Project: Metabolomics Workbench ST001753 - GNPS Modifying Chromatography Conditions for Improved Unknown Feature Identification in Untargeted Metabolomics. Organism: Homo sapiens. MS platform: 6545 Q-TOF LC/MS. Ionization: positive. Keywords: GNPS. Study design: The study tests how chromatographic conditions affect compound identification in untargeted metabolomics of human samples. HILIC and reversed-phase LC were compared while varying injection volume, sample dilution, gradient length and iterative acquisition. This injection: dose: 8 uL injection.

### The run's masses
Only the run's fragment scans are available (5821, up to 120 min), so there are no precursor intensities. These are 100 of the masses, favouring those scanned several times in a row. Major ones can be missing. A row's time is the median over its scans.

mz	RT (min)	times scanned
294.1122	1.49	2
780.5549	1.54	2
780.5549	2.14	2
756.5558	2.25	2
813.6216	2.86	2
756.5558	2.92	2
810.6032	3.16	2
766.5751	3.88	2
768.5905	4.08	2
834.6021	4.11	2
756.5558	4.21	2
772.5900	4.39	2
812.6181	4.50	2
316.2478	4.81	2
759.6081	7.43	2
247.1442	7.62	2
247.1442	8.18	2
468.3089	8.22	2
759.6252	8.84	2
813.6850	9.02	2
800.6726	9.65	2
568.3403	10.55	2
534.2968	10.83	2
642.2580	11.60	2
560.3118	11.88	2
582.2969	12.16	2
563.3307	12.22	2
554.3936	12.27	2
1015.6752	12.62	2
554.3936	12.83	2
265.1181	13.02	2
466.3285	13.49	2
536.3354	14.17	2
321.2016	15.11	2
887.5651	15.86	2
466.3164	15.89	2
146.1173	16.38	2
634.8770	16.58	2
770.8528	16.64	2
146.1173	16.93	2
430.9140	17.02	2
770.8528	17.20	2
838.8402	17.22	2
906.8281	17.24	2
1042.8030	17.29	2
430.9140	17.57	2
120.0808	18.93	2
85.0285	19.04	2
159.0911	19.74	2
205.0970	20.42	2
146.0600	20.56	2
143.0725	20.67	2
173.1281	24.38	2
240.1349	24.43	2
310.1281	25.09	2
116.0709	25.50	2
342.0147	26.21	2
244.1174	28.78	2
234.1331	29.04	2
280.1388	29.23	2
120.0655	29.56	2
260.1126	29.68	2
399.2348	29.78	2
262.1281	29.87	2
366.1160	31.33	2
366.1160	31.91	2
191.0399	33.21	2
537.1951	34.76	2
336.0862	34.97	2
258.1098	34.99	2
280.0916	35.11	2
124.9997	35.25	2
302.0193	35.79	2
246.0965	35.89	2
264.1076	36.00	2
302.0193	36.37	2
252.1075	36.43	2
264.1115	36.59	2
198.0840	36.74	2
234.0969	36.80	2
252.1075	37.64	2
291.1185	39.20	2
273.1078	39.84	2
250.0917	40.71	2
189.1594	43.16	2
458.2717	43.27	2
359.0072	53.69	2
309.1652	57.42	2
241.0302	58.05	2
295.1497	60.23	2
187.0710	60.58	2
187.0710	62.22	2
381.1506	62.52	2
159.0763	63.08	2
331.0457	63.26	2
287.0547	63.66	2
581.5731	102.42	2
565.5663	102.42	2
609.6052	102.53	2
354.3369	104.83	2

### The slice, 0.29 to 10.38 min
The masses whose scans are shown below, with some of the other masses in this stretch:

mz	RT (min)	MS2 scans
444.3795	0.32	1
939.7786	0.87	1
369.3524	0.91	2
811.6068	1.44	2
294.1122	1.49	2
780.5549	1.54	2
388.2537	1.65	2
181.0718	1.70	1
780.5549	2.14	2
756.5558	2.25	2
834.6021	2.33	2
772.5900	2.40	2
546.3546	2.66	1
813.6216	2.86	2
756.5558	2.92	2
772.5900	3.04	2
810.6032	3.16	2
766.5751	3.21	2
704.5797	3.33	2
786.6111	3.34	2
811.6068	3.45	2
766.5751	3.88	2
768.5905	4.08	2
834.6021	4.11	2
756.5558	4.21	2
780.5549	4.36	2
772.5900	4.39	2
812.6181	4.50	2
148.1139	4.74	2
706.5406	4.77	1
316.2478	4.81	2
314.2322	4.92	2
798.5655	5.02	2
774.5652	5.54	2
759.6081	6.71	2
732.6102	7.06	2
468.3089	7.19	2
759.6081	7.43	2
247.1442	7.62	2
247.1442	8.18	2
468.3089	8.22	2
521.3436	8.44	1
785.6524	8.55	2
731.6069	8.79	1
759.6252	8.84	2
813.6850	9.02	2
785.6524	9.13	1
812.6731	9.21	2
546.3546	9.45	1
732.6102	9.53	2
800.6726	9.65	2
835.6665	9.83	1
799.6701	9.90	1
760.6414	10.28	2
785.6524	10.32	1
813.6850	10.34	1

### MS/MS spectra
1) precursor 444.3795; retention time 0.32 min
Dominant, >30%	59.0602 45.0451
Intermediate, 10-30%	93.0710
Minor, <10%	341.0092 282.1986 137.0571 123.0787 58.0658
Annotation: By mass alone: 59.0602 C2H7N2+. Ranked ion formulas (unconfirmed): C24H50N3O4+, score 0.18.

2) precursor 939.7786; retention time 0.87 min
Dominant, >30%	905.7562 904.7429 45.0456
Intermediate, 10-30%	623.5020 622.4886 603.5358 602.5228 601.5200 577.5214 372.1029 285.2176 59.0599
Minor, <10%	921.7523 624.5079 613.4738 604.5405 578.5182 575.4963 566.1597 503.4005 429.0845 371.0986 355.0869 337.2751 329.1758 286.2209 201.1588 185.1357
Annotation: Precursor loses H2O + NH3 to 904.7429. By mass alone: 59.0599 C2H7N2+.

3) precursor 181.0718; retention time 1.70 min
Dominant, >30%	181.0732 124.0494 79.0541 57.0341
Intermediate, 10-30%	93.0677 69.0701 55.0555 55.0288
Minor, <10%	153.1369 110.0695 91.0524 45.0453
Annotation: Best structure, with high confidence: Theophylline, Cn1c(=O)c2[nH]cnc2n(C)c1=O (C7H8N4O2, [M+H]+). (p = 0.97). Class: Imidazopyrimidines.
Peaks:
- 181.0732 C7H9N4O2+ (precursor)
- 124.0494 C5H6N3O+ loss of C2H3NO
- 69.0701 C5H9+ loss of C2N4O2
- 57.0341 C3H5O+ loss of C4H4N4O
- 55.0288 C2H3N2+ loss of C5H6N2O2
Ranked candidates for C7H8N4O2 [M+H]+:
- Theophylline, Cn1c(=O)c2[nH]cnc2n(C)c1=O, p=0.97
- something else, p=0.03

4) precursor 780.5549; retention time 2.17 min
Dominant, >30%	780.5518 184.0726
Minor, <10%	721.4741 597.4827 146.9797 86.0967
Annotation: The ion is C42H80NNaO8P+. (p = 0.90). Class: Glycerophospholipids. This ion alone may not settle the call.
Peaks:
- 780.5518 C42H80NNaO8P+ (precursor)
- 721.4741 C39H71NaO8P+ loss of C3H9N
- 86.0967 C5H12N+

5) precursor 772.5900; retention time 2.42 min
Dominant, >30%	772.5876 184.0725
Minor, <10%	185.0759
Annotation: The ion is C43H83NO8P+. (p = 1.00). Class: Glycerophospholipids.
Peaks:
- 772.5876 C43H83NO8P+ (precursor)
- 184.0725 C5H15NO4P+

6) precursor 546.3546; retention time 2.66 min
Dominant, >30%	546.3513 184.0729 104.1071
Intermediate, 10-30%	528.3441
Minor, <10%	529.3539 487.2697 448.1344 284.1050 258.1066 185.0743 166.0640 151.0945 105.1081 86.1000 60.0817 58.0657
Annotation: Likely the lipid LPC 18:0 (C26H54NO7P, [M+Na]+). This ion alone may not settle the call. (p = 0.83).
Peaks:
- 546.3513 C26H54NNaO7P+ (precursor)
- 528.3441 C26H52NNaO6P+ loss of H2O
- 104.1071 C5H14NO+
- 60.0817 C3H10N+

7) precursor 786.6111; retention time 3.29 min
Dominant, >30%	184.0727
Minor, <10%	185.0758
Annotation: Best ion formula, uncertain: C43H85N3O7P+. This ion alone may not settle the call. (p = 0.78)

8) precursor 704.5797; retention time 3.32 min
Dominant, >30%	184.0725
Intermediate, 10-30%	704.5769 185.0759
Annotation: Ranked ion formulas (unconfirmed): C40H83NO4PS+, score 0.10.

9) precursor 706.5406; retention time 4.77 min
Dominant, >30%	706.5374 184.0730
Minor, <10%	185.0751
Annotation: Likely formula C38H76NO8P ([M+H]+, ion C38H77NO8P+). (p = 1.00). Class: Glycerophospholipids.
Peaks:
- 706.5374 C38H77NO8P+ (precursor)
- 184.0730 C5H15NO4P+

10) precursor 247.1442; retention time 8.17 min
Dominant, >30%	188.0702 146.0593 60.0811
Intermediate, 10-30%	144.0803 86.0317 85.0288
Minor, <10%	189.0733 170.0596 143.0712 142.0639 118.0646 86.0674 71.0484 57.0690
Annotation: Hypaphorine, C14H18N2O2, [M+H]+, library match (level 2). SMILES C[N+](C)(C)C(Cc1c[nH]c2ccccc12)C(=O)[O-] Isomers are not excluded. Compound class: Organic acids and derivatives > Carboxylic acids and derivatives.
Peaks:
- 188.0702 C11H10NO2+ loss of C3H9N
- 170.0596 C11H8NO+
- 146.0593 C9H8NO+ loss of C5H11NO
- 144.0803 C10H10N+ loss of C4H9NO2
- 118.0646 C8H8N+ (*c1c[nH]c2ccccc12)
- 60.0811 C3H10N+ protonated trimethylamine

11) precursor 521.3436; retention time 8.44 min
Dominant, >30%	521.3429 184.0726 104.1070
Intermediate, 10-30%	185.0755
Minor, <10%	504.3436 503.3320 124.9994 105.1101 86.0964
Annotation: Likely the lipid LPC 18:2 (C26H50NO7P, [M+H]+). What was isolated is the M+1 isotope of that ion. (p = 0.83)

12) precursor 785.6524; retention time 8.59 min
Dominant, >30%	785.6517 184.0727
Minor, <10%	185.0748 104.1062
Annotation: sphingomyelin; SM 40:2;O2; C45H89N2O6P; [M+H]+.
Peaks:
- 785.6517 C45H90N2O6P+ (precursor)
- 184.0727 C5H15NO4P+

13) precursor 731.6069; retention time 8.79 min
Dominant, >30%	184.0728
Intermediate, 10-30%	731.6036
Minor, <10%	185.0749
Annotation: The ion is C41H84N2O6P+. (p = 1.00). Class: Sphingolipids.
Peaks:
- 731.6036 C41H84N2O6P+ (precursor)
- 184.0728 C5H15NO4P+

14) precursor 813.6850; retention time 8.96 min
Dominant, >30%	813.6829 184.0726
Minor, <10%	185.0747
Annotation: Likely formula C47H93N2O6P ([M+H]+, ion C47H94N2O6P+). (p = 0.97). Class: Sphingolipids.
Peaks:
- 813.6829 C47H94N2O6P+ (precursor)
- 184.0726 C5H15NO4P+

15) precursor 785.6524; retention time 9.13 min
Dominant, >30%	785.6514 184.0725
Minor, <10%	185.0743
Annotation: sphingomyelin; SM 40:2;O2; C45H89N2O6P; [M+H]+. Only the total of carbons and double bonds is known.
Peaks:
- 785.6514 C45H90N2O6P+ (precursor)
- 184.0725 C5H15NO4P+

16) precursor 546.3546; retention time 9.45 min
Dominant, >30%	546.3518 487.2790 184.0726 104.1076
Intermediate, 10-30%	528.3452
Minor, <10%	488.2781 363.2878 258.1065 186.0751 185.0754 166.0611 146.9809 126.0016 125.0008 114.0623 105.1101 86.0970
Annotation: The ion is C26H54NNaO7P+. (p = 0.98). Class: Glycerophospholipids.
Peaks:
- 546.3518 C26H54NNaO7P+ (precursor)
- 528.3452 C26H52NNaO6P+ loss of H2O
- 487.2790 C23H45NaO7P+ loss of C3H9N
- 146.9809 C2H5NaO4P+
- 104.1076 C5H14NO+
- 86.0970 C5H12N+

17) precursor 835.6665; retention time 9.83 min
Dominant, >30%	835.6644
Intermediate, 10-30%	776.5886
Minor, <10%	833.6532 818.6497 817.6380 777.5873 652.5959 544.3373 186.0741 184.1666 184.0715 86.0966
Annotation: [M+Na]+ of SM 42:2;O2, C47H93N2O6P. (p = 0.95).
Peaks:
- 835.6644 C47H93N2NaO6P+ (precursor)
- 777.5873 C43H83N2NaO6P+ loss of C4H10
- 776.5886 C44H84NNaO6P+ loss of C3H9N
- 86.0966 C5H12N+

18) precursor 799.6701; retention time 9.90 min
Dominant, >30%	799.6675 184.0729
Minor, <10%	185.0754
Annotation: [M+H]+ of SM 41:2;O2, C46H91N2O6P (rule-based lipid annotation).
Peaks:
- 799.6675 C46H92N2O6P+ (precursor)
- 184.0729 C5H15NO4P+

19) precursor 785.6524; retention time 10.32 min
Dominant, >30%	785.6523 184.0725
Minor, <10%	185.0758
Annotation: [M+H]+ of SM 40:2;O2, C45H89N2O6P. (p = 0.92).
Peaks:
- 785.6523 C45H90N2O6P+ (precursor)
- 184.0725 C5H15NO4P+

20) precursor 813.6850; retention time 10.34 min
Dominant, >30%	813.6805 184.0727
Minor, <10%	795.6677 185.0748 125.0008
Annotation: Lipid: SM 42:2;O2 (C47H93N2O6P, [M+H]+).
Peaks:
- 813.6805 C47H94N2O6P+ (precursor)
- 184.0727 C5H15NO4P+

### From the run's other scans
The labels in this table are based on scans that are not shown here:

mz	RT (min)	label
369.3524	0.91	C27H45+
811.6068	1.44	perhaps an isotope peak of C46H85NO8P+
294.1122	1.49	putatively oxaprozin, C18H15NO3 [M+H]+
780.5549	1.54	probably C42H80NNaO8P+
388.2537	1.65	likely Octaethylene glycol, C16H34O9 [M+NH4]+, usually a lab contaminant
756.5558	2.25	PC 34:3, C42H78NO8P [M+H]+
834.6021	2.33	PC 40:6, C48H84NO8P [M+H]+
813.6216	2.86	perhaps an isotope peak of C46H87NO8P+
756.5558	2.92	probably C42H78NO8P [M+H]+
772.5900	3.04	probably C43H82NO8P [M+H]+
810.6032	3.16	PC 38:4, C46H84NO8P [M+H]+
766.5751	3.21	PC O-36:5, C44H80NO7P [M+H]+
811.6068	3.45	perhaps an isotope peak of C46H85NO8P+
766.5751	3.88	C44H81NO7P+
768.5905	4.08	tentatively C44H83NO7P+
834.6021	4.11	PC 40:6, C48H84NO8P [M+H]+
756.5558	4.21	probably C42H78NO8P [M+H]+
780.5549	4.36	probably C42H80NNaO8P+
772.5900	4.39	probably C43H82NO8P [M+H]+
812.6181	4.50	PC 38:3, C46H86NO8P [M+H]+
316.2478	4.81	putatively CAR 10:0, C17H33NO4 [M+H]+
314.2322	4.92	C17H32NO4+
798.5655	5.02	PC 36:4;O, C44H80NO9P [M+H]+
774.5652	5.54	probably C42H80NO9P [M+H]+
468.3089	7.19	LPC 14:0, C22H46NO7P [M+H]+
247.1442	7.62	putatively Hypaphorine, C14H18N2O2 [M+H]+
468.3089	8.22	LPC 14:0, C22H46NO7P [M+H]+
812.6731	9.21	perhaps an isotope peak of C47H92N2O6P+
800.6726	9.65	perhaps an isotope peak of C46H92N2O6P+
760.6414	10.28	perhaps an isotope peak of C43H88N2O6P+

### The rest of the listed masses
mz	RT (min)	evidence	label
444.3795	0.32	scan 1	unlabelled
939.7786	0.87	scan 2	unlabelled
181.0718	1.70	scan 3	Theophylline, C7H8N4O2 [M+H]+
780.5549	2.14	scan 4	probably C42H80NNaO8P+
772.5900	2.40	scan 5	C43H83NO8P+
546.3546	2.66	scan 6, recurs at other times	likely LPC 18:0, C26H54NO7P [M+Na]+ (perhaps background, or a peak's tail)
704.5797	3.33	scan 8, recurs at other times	unlabelled (perhaps background, or a peak's tail)
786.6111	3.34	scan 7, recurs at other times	tentatively C43H85N3O7P+ (perhaps background, or a peak's tail)
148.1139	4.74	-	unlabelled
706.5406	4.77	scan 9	probably C38H76NO8P [M+H]+
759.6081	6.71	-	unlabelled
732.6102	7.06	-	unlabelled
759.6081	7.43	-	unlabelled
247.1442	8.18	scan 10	putatively Hypaphorine, C14H18N2O2 [M+H]+
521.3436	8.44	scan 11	perhaps an isotope peak of C26H51NO7P+
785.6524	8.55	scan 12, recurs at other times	SM 40:2;O2, C45H89N2O6P [M+H]+ (perhaps background, or a peak's tail)
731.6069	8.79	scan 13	C41H84N2O6P+
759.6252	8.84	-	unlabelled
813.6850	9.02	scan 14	probably C47H93N2O6P [M+H]+
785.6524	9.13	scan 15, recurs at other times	SM 40:2;O2, C45H89N2O6P [M+H]+ (perhaps background, or a peak's tail)
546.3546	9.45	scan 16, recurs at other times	C26H54NNaO7P+ (perhaps background, or a peak's tail)
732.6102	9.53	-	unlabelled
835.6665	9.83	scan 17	SM 42:2;O2, C47H93N2O6P [M+Na]+
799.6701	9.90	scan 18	SM 41:2;O2, C46H91N2O6P [M+H]+
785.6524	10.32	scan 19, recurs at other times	SM 40:2;O2, C45H89N2O6P [M+H]+ (perhaps background, or a peak's tail)
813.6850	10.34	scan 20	SM 42:2;O2, C47H93N2O6P [M+H]+